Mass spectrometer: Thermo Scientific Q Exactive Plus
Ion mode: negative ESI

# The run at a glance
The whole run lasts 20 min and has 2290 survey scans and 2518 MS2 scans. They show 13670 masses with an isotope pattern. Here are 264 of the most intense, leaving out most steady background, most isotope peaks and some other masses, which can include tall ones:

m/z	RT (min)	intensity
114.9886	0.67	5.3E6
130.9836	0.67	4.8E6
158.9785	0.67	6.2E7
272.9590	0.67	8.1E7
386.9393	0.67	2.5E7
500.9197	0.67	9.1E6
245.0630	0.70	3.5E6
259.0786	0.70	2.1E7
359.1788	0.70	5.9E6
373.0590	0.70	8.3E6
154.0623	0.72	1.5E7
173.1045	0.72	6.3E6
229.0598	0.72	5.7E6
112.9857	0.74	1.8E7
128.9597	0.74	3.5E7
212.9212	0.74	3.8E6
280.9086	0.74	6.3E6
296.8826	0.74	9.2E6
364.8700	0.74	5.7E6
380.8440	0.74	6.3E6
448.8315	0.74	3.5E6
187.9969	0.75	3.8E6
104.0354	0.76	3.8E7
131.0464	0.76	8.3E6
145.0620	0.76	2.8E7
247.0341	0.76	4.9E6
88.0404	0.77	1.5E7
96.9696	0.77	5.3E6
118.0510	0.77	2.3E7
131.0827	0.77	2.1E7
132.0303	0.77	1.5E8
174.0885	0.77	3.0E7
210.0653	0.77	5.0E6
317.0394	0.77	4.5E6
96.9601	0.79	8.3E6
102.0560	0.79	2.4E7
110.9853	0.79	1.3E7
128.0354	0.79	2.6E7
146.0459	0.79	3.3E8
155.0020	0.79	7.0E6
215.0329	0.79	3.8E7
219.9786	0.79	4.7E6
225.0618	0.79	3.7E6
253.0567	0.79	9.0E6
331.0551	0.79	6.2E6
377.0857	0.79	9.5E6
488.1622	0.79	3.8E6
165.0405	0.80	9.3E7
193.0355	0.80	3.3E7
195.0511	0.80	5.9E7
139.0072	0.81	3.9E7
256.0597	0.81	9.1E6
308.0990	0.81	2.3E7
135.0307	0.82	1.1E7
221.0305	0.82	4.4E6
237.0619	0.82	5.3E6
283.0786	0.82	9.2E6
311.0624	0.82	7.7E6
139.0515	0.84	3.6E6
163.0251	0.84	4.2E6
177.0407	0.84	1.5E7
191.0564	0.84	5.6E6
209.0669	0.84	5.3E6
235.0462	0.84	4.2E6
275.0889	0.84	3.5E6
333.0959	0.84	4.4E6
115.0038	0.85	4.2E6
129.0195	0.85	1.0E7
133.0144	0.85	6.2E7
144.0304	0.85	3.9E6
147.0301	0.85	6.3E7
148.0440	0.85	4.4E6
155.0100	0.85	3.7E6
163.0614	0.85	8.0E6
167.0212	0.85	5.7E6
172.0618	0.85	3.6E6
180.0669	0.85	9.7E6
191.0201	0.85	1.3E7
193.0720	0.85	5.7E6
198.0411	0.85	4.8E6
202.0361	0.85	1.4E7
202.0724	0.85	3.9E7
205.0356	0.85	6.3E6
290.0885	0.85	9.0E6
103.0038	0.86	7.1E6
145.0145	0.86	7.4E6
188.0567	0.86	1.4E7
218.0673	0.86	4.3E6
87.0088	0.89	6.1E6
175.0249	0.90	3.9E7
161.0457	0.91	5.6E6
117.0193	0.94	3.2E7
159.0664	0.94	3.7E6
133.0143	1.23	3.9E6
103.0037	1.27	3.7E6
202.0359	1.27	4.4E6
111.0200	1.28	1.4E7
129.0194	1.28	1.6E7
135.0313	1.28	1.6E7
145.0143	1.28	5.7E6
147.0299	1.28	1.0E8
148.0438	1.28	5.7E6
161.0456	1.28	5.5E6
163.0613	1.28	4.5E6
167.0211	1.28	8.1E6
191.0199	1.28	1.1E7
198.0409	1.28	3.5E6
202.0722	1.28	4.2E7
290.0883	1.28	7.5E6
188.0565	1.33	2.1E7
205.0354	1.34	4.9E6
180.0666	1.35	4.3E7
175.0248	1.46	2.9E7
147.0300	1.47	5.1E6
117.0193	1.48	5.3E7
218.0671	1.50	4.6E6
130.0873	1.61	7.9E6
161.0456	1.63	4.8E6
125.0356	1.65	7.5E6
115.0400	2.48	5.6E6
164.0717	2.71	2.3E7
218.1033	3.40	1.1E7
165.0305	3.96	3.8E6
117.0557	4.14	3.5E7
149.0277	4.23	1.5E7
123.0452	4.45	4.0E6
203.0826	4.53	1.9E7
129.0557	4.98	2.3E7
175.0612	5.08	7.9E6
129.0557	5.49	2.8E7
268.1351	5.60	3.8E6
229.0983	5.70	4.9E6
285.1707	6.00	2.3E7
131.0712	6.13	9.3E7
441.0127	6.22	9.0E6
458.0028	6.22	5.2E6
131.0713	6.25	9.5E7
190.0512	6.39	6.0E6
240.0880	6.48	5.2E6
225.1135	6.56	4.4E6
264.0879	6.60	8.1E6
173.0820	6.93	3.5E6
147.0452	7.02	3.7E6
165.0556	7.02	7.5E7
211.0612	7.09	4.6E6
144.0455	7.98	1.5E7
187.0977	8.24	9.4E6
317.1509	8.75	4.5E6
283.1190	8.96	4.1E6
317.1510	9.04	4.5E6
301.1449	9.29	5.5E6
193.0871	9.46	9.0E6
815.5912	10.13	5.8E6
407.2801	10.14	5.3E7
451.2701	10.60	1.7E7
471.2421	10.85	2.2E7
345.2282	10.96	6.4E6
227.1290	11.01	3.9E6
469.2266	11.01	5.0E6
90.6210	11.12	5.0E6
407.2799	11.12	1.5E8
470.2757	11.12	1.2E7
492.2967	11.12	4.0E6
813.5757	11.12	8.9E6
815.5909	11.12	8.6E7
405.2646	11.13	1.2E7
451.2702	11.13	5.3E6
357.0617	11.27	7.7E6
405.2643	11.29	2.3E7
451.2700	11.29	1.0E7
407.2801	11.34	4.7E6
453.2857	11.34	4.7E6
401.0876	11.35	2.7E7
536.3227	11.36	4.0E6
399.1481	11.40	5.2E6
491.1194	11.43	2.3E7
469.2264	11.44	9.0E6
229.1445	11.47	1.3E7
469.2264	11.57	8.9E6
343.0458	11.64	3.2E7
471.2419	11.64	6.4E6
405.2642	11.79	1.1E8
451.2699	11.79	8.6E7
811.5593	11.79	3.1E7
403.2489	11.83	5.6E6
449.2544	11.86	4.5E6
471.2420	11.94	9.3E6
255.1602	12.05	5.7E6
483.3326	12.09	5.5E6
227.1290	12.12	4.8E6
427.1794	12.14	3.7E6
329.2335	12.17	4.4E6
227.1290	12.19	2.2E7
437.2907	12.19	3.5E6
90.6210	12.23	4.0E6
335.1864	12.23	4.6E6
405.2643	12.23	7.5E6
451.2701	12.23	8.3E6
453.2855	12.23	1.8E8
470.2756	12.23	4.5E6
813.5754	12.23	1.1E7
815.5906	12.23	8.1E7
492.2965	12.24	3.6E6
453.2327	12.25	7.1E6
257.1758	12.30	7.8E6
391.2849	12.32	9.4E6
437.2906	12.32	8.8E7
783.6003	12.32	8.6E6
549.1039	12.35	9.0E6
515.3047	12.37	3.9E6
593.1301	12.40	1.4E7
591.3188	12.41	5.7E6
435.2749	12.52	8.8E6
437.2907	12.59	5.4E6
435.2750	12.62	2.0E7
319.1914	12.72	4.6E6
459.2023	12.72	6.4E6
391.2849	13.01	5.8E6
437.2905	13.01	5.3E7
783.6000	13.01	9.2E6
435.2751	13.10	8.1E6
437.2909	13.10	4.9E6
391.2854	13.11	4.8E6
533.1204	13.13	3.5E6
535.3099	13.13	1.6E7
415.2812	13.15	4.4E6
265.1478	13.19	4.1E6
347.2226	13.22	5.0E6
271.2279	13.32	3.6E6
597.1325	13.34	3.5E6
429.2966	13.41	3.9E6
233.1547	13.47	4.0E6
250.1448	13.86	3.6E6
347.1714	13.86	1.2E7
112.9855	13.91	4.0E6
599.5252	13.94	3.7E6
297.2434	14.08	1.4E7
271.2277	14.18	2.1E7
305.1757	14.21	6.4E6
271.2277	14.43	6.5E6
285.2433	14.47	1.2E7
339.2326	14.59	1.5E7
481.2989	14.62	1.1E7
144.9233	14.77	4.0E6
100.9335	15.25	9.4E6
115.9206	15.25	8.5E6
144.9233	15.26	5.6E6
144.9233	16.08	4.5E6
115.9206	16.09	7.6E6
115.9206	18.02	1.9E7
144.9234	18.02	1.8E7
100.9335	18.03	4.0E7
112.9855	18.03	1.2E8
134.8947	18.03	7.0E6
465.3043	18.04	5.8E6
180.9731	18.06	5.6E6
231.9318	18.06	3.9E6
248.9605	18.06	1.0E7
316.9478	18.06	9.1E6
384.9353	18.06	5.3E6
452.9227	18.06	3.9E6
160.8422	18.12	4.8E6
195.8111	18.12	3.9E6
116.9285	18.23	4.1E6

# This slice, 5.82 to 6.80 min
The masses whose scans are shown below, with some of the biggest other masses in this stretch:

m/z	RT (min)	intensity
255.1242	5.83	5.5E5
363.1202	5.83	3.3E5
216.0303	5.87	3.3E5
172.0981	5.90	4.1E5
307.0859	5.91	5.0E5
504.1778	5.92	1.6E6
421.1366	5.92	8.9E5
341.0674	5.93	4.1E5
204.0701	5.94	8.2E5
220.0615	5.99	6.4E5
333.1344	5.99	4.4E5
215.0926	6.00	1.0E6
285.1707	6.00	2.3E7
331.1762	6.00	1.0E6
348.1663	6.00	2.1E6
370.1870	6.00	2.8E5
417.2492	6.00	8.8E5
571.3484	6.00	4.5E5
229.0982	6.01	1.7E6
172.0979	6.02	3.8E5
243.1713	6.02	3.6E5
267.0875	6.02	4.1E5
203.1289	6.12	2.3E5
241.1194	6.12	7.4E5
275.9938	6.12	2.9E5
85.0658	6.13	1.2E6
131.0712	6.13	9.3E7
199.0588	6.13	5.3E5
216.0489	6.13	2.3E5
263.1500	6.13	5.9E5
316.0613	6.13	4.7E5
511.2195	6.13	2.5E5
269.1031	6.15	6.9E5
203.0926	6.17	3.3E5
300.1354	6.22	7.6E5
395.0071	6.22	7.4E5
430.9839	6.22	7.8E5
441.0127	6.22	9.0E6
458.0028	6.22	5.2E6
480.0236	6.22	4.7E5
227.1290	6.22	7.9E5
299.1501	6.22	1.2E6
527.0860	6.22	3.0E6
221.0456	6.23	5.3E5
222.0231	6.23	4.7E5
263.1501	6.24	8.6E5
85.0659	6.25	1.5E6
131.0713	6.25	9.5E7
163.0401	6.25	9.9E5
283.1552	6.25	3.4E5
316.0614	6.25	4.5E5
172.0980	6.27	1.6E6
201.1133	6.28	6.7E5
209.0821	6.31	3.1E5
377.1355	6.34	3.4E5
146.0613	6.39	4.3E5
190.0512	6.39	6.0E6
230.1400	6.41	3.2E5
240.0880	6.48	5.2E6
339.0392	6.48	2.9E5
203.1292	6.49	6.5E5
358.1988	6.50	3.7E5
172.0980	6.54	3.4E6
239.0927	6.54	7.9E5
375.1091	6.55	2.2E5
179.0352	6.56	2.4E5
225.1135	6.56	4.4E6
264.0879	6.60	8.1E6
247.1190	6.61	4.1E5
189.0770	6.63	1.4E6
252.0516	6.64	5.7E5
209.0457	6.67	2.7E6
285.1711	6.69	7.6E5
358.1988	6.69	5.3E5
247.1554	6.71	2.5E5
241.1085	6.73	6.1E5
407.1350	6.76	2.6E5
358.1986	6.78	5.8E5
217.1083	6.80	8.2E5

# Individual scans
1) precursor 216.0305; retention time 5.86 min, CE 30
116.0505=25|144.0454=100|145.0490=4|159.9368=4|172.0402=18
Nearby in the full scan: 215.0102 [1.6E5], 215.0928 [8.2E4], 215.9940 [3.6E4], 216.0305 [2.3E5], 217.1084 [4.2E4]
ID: Ion C11H6NO4-, likely [M-H]- of C11H7NO4; structure open.
Annotated peaks:
  116.0505 = C8H6N- loss of C3O4
  144.0454 = C9H6NO- loss of C2O3
  172.0402 = C10H6NO2- loss of CO2
Possible structures for C11H7NO4 [M-H]- (probability):
  O=C(O)C(=O)C=C1C(=O)Nc2ccccc21 (in silico) 21%
  something else 79%

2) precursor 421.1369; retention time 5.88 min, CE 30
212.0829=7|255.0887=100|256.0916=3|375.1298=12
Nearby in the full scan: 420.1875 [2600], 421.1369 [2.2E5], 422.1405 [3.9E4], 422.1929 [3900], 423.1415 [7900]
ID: Composition C18H21N4O8-; not identified further. Likely class: Pteridines and derivatives.
Annotated peaks:
  212.0829 = C12H10N3O-
  255.0887 = C13H11N4O2-
  375.1298 = C17H19N4O6- loss of CH2O2

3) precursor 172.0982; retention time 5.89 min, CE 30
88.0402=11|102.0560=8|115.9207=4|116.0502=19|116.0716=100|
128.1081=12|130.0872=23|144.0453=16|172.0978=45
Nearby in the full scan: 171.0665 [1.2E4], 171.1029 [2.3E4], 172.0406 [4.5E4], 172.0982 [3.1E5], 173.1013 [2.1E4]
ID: Ion C8H14NO3-, likely [M-H]- of C8H15NO3; structure open. Likely class: Carboxylic acids and derivatives.
Annotated peaks:
  88.0402 = C3H6NO2- loss of C5H8O
  102.0560 = C4H8NO2- loss of C4H6O
  116.0716 = C5H10NO2- loss of C3H4O
  128.1081 = C7H14NO- loss of CO2
  130.0872 = C6H12NO2- loss of C2H2O
  172.0978 = C8H14NO3- (precursor)
Possible structures for C8H15NO3 [M-H]- (probability):
  3-methyl-2-(propanoylamino)butanoic acid, CCC(=O)NC(C(=O)O)C(C)C 32%
  something else 68%

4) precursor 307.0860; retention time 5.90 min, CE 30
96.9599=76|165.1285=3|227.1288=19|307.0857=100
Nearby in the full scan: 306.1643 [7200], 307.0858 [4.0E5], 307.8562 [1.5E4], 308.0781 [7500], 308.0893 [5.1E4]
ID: Ion C12H19O7S-, likely [M-H]- of C12H20O7S; structure open.
Annotated peaks:
  96.9599 = HO4S-
  165.1285 = C11H17O-
  227.1288 = C12H19O4- loss of SO3
  307.0857 = C12H19O7S- (precursor)
Possible structures for C12H20O7S [M-H]- (probability):
  11-sulfooxy-9,10-dihydrojasmonic acid, CC(CCCC1C(=O)CCC1CC(=O)O)OS(=O)(=O)O 12%
  12-sulfooxy-9,10-dihydrojasmonic acid, O=C(O)CC1CCC(=O)C1CCCCCOS(=O)(=O)O 6%
  something else 82%

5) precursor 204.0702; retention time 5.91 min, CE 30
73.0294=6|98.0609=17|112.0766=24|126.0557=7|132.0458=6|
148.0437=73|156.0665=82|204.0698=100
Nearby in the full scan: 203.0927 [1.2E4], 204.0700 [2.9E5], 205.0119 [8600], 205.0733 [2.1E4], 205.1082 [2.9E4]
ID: Composition C8H14NO3S-; not identified further. Likely class: Carboxylic acids and derivatives.
Annotated peaks:
  73.0294 = C3H5O2-
  98.0609 = C5H8NO-
  112.0766 = C6H10NO- loss of C2H4O2S
  126.0557 = C6H8NO2- loss of C2H6OS
  132.0458 = C8H6NO-
  148.0437 = C5H10NO2S- loss of C3H4O
  156.0665 = C7H10NO3- loss of CH4S
  204.0698 = C8H14NO3S- (precursor)

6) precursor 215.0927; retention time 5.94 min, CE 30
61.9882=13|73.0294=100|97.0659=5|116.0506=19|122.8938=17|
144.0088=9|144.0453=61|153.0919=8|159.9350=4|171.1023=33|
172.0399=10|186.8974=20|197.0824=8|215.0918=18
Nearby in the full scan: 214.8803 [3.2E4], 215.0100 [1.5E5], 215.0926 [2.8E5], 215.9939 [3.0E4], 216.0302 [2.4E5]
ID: Composition C10H15O5-; not identified further.

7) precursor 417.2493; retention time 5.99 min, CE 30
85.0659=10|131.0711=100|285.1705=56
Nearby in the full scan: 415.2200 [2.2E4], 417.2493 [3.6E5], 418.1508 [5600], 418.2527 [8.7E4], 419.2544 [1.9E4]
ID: Best ion formula, uncertain: C21H37O8-.
Annotated peaks:
  85.0659 = C5H9O-
  131.0711 = C6H11O3-
  285.1705 = C15H25O5-

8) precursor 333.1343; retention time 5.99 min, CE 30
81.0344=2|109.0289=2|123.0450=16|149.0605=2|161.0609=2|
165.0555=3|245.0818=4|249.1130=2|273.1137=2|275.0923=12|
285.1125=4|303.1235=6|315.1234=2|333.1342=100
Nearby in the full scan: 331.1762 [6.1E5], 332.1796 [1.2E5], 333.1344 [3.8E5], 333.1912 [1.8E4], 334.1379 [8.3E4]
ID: Composition C18H21O6-; not identified further.
Annotated peaks:
  81.0344 = C5H5O-
  109.0289 = C6H5O2-
  123.0450 = C7H7O2-
  149.0605 = C9H9O2-
  161.0609 = C10H9O2-
  165.0555 = C9H9O3-
  245.0818 = C14H13O4- loss of C4H8O2
  249.1130 = C14H17O4- loss of C4H4O2
  273.1137 = C16H17O4- loss of C2H4O2
  275.0923 = C15H15O5- loss of C3H6O
  285.1125 = C17H17O4- loss of CH4O2
  303.1235 = C17H19O5- loss of CH2O
  315.1234 = C18H19O5- loss of H2O
  333.1342 = C18H21O6- (precursor)

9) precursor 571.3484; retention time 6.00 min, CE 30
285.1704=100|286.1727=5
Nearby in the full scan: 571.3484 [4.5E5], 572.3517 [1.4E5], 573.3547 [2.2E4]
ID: Best ion formula, uncertain: C30H51O10-.
Annotated peaks:
  285.1704 = C15H25O5-

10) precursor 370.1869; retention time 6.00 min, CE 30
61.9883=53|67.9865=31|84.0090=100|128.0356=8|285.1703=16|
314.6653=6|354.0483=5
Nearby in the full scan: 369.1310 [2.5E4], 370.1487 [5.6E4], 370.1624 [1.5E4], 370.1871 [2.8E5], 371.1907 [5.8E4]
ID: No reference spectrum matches. No confident formula.

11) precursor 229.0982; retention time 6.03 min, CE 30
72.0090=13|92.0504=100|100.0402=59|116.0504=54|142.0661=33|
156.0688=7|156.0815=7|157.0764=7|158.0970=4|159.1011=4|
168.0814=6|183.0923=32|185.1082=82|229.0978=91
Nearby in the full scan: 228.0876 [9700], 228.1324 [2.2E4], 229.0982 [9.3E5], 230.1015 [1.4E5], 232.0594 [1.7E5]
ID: Putatively Tetrahydroharman-3-carboxylic acid (C13H14N2O2, [M-H]-): CC1NC(C(=O)O)Cc2c1[nH]c1ccccc21. Class: Alkaloids and derivatives / Harmala alkaloids.
Annotated peaks:
  72.0090 = C2H2NO2-
  92.0504 = C6H6N-
  100.0402 = C4H6NO2-
  116.0504 = C8H6N-
  142.0661 = C10H8N- loss of C3H5NO2
  156.0815 = C11H10N- loss of C2H3NO2
  157.0764 = C10H9N2- loss of C3H4O2
  158.0970 = C11H12N- loss of C2HNO2
  168.0814 = C12H10N- loss of CH3NO2
  183.0923 = C12H11N2- loss of CH2O2
  185.1082 = C12H13N2- loss of CO2
  229.0978 = C13H13N2O2- (precursor)

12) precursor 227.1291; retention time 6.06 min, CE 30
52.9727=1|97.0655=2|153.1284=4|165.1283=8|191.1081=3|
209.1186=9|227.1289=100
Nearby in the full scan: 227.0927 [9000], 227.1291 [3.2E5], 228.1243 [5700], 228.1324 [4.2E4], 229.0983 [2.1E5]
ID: Ion C12H19O4-, likely [M-H]- of C12H20O4; structure open.
Annotated peaks:
  97.0655 = C6H9O-
  153.1284 = C10H17O- loss of C2H2O3
  165.1283 = C11H17O- loss of CH2O3
  191.1081 = C12H15O2- loss of 2 H2O
  209.1186 = C12H17O3- loss of H2O
  227.1289 = C12H19O4- (precursor)

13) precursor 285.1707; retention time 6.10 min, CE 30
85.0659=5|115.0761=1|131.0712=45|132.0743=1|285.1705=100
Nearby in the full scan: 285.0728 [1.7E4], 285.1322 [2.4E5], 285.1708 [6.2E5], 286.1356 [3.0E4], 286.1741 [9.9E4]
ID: Best ion formula, uncertain: C15H25O5-.
Annotated peaks:
  85.0659 = C5H9O-
  131.0712 = C6H11O3-
  285.1705 = C15H25O5- (precursor)

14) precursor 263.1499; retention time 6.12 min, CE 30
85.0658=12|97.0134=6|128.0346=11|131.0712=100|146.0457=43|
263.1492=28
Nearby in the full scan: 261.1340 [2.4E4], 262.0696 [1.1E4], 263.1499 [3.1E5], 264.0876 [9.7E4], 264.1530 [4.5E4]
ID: Composition C12H23O6-; not identified further.
Annotated peaks:
  85.0658 = C5H9O-
  131.0712 = C6H11O3-
  263.1492 = C12H23O6- (precursor)

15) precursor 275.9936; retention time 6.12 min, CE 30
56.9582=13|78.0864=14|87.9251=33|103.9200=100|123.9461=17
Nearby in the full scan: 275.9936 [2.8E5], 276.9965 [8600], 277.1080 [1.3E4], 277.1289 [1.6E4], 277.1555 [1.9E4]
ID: Reads as inorganic or metal-containing ion.

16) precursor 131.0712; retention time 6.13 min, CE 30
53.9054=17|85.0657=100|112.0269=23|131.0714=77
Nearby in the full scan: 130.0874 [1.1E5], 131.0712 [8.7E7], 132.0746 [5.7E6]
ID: Composition C6H11O3-; not identified further.
Annotated peaks:
  85.0657 = C5H9O- loss of CH2O2
  131.0714 = C6H11O3- (precursor)

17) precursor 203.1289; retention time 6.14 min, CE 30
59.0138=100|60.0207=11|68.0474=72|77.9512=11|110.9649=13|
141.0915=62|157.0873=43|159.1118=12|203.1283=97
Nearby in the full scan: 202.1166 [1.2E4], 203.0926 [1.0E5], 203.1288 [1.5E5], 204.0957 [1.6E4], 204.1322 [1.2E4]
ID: Composition C10H19O4-; not identified further.
Annotated peaks:
  59.0138 = C2H3O2-
  141.0915 = C8H13O2- loss of C2H6O2
  157.0873 = C8H13O3- loss of C2H6O
  203.1283 = C10H19O4- (precursor)

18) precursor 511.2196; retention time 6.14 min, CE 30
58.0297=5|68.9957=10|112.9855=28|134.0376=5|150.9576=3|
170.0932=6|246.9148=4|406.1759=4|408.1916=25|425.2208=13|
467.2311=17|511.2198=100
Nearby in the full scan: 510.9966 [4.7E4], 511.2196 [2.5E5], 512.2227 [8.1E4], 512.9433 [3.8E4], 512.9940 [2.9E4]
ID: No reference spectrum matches. No confident formula.

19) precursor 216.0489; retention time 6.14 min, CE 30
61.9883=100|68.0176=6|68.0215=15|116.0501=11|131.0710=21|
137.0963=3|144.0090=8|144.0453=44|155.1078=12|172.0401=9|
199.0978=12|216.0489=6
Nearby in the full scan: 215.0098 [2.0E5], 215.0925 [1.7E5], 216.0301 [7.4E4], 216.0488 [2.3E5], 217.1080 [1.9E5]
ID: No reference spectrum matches. No confident formula.

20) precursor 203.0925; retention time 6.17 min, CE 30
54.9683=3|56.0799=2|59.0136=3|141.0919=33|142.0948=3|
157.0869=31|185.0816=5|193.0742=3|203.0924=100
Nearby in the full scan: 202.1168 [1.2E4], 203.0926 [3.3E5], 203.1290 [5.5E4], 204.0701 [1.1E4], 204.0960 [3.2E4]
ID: Composition C9H15O5-; not identified further.
Annotated peaks:
  59.0136 = C2H3O2-
  141.0919 = C8H13O2- loss of CH2O3
  157.0869 = C8H13O3- loss of CH2O2
  185.0816 = C9H13O4- loss of H2O
  203.0924 = C9H15O5- (precursor)

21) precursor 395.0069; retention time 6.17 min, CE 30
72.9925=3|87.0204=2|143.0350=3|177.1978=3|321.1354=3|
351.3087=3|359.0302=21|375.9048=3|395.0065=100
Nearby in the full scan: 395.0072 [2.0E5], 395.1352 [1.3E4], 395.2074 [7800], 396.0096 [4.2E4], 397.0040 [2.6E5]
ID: [M-H]- of C12H19Cl3O8; a weak lead is Sucralose, OCC1OC(OC2(CCl)OC(CCl)C(O)C2O)C(O)C(O)C1Cl or something close to it.
Annotated peaks:
  72.9925 = C2HO3-
  143.0350 = C6H7O4-
  359.0302 = C12H17Cl2O8- loss of HCl
  395.0065 = C12H18Cl3O8- (precursor)

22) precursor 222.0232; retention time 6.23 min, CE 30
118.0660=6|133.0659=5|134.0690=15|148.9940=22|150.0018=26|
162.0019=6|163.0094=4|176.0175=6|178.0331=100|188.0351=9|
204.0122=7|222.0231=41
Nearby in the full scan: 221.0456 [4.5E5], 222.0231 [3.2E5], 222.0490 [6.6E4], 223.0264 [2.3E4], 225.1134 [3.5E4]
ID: Composition C10H8NO3S-; not identified further.
Annotated peaks:
  118.0660 = C8H8N-
  150.0018 = C7H4NOS- loss of C3H4O2
  176.0175 = C9H6NOS- loss of CH2O2
  178.0331 = C9H8NOS- loss of CO2
  188.0351 = C10H6NO3- loss of H2S
  204.0122 = C10H6NO2S- loss of H2O
  222.0231 = C10H8NO3S- (precursor)

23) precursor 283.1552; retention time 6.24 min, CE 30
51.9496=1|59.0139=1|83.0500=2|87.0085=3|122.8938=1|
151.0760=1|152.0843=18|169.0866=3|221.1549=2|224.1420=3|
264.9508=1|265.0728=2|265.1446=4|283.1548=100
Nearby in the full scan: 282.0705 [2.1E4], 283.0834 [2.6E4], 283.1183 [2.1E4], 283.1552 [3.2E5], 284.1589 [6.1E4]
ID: Composition C15H23O5-; not identified further.
Annotated peaks:
  59.0139 = C2H3O2-
  83.0500 = C5H7O-
  87.0085 = C3H3O3-
  151.0760 = C9H11O2-
  152.0843 = C9H12O2-•
  169.0866 = C9H13O3-
  221.1549 = C14H21O2- loss of CH2O3
  224.1420 = C13H20O3-•
  265.1446 = C15H21O4- loss of H2O
  283.1548 = C15H23O5- (precursor)

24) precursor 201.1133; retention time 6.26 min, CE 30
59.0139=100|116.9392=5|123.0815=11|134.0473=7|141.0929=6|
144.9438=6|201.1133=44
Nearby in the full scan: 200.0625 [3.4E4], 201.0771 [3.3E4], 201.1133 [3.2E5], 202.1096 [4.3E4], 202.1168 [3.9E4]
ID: Composition C10H17O4-; not identified further.
Annotated peaks:
  59.0139 = C2H3O2-
  123.0815 = C8H11O- loss of C2H6O3
  141.0929 = C8H13O2- loss of C2H4O2
  201.1133 = C10H17O4- (precursor)

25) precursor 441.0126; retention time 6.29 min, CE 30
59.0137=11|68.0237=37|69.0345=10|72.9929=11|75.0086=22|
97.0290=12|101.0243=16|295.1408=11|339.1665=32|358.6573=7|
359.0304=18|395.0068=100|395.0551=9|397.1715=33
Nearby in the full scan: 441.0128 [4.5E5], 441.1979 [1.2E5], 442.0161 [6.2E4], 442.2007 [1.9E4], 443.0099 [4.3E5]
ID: Elutes with scan 21, and together they fit one molecule, C12H19Cl3O8, as [M-H]- there and [M+HCOO]- here. That would make the ion C13H20Cl3O10-.
Annotated peaks:
  59.0137 = C2H3O2-
  69.0345 = C4H5O-
  72.9929 = C2HO3-
  75.0086 = C2H3O3-
  97.0290 = C5H5O2-
  101.0243 = C4H5O3-
  359.0304 = C12H17Cl2O8- loss of CH3ClO2
  395.0068 = C12H18Cl3O8- loss of CH2O2

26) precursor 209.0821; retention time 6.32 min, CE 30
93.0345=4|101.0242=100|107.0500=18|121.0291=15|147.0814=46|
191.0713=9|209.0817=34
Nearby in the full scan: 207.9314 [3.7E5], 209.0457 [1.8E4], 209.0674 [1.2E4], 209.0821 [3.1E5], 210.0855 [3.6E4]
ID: Ion C11H13O4-, likely [M-H]- of C11H14O4; structure open.
Annotated peaks:
  93.0345 = C6H5O-
  101.0242 = C4H5O3-
  107.0500 = C7H7O-
  121.0291 = C7H5O2- loss of C4H8O2
  147.0814 = C10H11O- loss of CH2O3
  191.0713 = C11H11O3- loss of H2O
  209.0817 = C11H13O4- (precursor)
Possible structures for C11H14O4 [M-H]- (probability):
  gamma-3-dihydroxybenzenepentanoic acid, O=C(O)CCC(O)Cc1cccc(O)c1 19%
  gamma-4-dihydroxybenzenepentanoic acid, O=C(O)CCC(O)Cc1ccc(O)cc1 8%
  something else 73%

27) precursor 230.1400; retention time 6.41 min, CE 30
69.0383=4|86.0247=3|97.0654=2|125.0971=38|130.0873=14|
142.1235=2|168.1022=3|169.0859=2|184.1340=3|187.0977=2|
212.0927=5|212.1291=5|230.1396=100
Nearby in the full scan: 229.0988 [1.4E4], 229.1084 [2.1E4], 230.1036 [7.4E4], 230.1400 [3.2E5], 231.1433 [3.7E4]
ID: Composition C11H20NO4-; not identified further.
Annotated peaks:
  86.0247 = C3H4NO2-
  97.0654 = C6H9O-
  125.0971 = C8H13O-
  130.0873 = C6H12NO2-
  142.1235 = C8H16NO- loss of C3H4O3
  168.1022 = C9H14NO2- loss of C2H6O2
  184.1340 = C10H18NO2- loss of CH2O2
  187.0977 = C9H15O4- loss of C2H5N
  212.1291 = C11H18NO3- loss of H2O
  230.1396 = C11H20NO4- (precursor)

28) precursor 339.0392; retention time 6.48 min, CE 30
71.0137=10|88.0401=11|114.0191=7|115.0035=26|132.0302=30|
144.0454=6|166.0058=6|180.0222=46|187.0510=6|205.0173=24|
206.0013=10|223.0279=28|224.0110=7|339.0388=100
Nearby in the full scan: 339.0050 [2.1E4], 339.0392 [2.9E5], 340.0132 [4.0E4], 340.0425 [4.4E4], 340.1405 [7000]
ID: Ion C14H12ClN2O6-, likely [M-H]- of C14H13ClN2O6; structure open. Likely class: Carboxylic acids and derivatives.
Annotated peaks:
  71.0137 = C3H3O2-
  88.0401 = C3H6NO2-
  114.0191 = C4H4NO3-
  115.0035 = C4H3O4-
  132.0302 = C4H6NO4-
  144.0454 = C9H6NO-
  166.0058 = C8H5ClNO-
  180.0222 = C9H7ClNO-
  187.0510 = C10H7N2O2-
  205.0173 = C10H6ClN2O-
  206.0013 = C10H5ClNO2-
  223.0279 = C10H8ClN2O2-
  224.0110 = C10H7ClNO3-
  339.0388 = C14H12ClN2O6- (precursor)
Possible structures for C14H13ClN2O6 [M-H]- (probability):
  O=C(O)CC(NC(=O)Cc1cc2c(cc1Cl)NC(=O)C2)C(=O)O (in silico) 12%
  O=C(O)CC(NC(=O)CC1C(=O)Nc2cccc(Cl)c21)C(=O)O (in silico) 9%
  O=C(O)CC(NC(=O)CC1C(=O)Nc2c(Cl)cccc21)C(=O)O (in silico) 3%
  something else 76%

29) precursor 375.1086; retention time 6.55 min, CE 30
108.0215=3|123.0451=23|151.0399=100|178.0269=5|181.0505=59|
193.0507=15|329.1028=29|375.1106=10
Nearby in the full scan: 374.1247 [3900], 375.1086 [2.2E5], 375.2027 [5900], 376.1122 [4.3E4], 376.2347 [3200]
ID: Composition C19H19O8-; not identified further.
Annotated peaks:
  123.0451 = C7H7O2-
  151.0399 = C8H7O3-
  181.0505 = C9H9O4-
  193.0507 = C10H9O4-
  329.1028 = C18H17O6- loss of CH2O2
  375.1106 = C19H19O8- (precursor)

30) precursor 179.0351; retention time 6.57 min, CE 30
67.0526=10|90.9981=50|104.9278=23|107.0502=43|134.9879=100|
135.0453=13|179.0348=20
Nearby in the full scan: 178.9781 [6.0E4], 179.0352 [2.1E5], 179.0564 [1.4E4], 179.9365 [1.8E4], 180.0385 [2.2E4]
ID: Composition C9H7O4-; not identified further. Possibly formed in the source. Some main peaks are unassigned, so the spectrum may be mixed.

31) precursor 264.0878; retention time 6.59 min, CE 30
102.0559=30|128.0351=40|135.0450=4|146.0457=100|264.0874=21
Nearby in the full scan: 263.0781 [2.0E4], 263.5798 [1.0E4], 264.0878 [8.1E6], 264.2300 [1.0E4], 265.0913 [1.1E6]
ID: [M-H]- of C13H15NO5: N-Phenylacetylglutamic acid, O=C(O)CCC(NC(=O)Cc1ccccc1)C(=O)O. Likely class: Carboxylic acids and derivatives.
Annotated peaks:
  102.0559 = C4H8NO2-
  128.0351 = C5H6NO3-
  146.0457 = C5H8NO4-
  264.0874 = C13H14NO5- (precursor)
Possible structures for C13H15NO5 [M-H]- (probability):
  N-Phenylacetylglutamic acid, O=C(O)CCC(NC(=O)Cc1ccccc1)C(=O)O 93%
  something else 7%

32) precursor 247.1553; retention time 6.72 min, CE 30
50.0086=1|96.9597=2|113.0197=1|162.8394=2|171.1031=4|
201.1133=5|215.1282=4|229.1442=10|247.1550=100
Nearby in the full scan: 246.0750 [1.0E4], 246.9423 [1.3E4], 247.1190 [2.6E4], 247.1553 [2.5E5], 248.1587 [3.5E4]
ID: Ion C12H23O5-, likely [M-H]- of C12H24O5; structure open.
Annotated peaks:
  171.1031 = C9H15O3- loss of C3H8O2
  201.1133 = C10H17O4- loss of C2H6O
  215.1282 = C11H19O4- loss of CH4O
  229.1442 = C12H21O4- loss of H2O
  247.1550 = C12H23O5- (precursor)
Possible structures for C12H24O5 [M-H]- (probability):
  O=C(O)CCCCCCCC(O)C(O)CCO (in silico) 12%
  CC(O)C(O)C(O)CCCCCCCC(=O)O (in silico) 6%
  something else 82%

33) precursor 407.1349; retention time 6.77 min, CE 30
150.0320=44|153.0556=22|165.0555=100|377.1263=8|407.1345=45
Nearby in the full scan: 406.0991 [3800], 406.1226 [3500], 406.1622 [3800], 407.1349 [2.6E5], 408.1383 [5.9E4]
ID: Best ion formula, uncertain: C20H23O9-.
Annotated peaks:
  150.0320 = C8H6O3-•
  153.0556 = C8H9O3-
  165.0555 = C9H9O3-
  407.1345 = C20H23O9- (precursor)

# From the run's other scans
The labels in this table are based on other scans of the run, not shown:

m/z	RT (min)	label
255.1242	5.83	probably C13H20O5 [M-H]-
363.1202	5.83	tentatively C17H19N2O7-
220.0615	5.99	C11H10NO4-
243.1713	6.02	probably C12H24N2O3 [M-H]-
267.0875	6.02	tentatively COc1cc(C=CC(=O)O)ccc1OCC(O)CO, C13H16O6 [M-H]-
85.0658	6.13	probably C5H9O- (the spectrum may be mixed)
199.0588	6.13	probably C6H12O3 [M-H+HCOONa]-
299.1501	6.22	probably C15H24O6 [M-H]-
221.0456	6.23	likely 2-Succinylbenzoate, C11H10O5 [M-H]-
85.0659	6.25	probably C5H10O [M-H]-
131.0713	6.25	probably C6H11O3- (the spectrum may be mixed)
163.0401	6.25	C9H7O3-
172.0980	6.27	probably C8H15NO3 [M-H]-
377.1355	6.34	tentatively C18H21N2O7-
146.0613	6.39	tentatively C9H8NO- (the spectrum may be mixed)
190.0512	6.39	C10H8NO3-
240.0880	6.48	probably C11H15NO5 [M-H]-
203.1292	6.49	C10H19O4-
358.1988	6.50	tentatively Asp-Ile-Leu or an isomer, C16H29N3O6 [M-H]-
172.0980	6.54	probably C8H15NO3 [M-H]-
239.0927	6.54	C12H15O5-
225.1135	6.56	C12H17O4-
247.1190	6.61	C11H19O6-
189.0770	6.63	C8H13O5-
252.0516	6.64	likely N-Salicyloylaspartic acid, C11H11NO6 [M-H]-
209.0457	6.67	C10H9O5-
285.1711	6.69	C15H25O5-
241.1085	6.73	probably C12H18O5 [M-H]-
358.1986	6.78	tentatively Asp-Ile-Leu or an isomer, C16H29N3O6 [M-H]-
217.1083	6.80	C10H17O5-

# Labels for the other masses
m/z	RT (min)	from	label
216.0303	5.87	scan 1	probably C11H7NO4 [M-H]-
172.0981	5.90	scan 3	probably C8H15NO3 [M-H]-
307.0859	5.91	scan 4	probably C12H20O7S [M-H]-
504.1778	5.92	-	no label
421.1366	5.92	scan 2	C18H21N4O8-
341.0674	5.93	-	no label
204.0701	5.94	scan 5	C8H14NO3S-
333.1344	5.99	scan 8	C18H21O6-
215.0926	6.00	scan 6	probably C10H15O5-
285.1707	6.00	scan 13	tentatively C15H25O5-, which with 331.1762, 348.1663 and 571.3484 fits [M-H]- of C15H26O5
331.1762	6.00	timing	probably [M+HCOO]- of the molecule that gives 285.1707 (tentatively C15H26O5)
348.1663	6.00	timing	probably [M+NO3]- of the molecule that gives 285.1707 (tentatively C15H26O5)
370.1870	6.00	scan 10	no label
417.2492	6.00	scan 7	tentatively C21H37O8-
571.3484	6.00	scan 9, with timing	probably [2M-H]- of the molecule that gives 285.1707 (tentatively C15H26O5)
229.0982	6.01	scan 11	putatively Tetrahydroharman-3-carboxylic acid, C13H14N2O2 [M-H]-
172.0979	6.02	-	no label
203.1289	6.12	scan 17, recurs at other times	C10H19O4- (perhaps background, or a peak's tail)
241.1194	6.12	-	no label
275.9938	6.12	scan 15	probably an inorganic or metal-containing ion
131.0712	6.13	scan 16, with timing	probably [M-H]- of the molecule that gives 199.0588 (C6H12O3)
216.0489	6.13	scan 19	no label
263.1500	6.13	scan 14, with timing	probably [2M-H]- of the molecule that gives 199.0588 (C6H12O3)
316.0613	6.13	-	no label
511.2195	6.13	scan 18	no label
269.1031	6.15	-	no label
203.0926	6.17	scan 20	C9H15O5-
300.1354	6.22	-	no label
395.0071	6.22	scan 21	tentatively Sucralose or an isomer, C12H19Cl3O8 [M-H]-
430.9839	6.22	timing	probably [M+Cl]- of the molecule that gives 395.0071 (tentatively Sucralose or an isomer)
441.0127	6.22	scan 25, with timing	probably [M+HCOO]- of the molecule that gives 395.0071 (tentatively Sucralose or an isomer)
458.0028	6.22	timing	probably [M+NO3]- of the molecule that gives 395.0071 (tentatively Sucralose or an isomer)
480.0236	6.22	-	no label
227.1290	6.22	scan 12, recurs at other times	probably C12H20O4 [M-H]- (perhaps background, or a peak's tail)
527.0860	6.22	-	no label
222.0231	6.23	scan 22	C10H8NO3S-
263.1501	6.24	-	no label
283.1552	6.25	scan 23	C15H23O5-
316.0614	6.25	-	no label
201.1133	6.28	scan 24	C10H17O4-
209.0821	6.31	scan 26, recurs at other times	probably C11H14O4 [M-H]- (perhaps background, or a peak's tail)
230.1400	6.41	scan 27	C11H20NO4-
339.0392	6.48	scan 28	probably C14H13ClN2O6 [M-H]-
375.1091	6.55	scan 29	C19H19O8-
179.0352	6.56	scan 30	probably C9H7O4- (the spectrum may be mixed)
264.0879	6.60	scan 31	N-Phenylacetylglutamic acid, C13H15NO5 [M-H]-
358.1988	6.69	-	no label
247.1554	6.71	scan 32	probably C12H24O5 [M-H]-
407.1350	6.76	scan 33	tentatively C20H23O9-

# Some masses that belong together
- At 6.00 min, 4 masses probably come from one molecule, C15H26O5: 285.1707 [M-H]-, 331.1762 [M+HCOO]-, 348.1663 [M+NO3]- and 571.3484 [2M-H]-.
- At 6.13 min, 3 masses probably come from one molecule, C6H12O3: 199.0588 [M-H+HCOONa]-, 131.0712 [M-H]- and 263.1500 [2M-H]-.
- At 6.22 min, 4 masses probably come from one molecule, tentatively Sucralose or an isomer (C12H19Cl3O8): 395.0071 [M-H]-, 441.0127 [M+HCOO]-, 430.9839 [M+Cl]- and 458.0028 [M+NO3]-.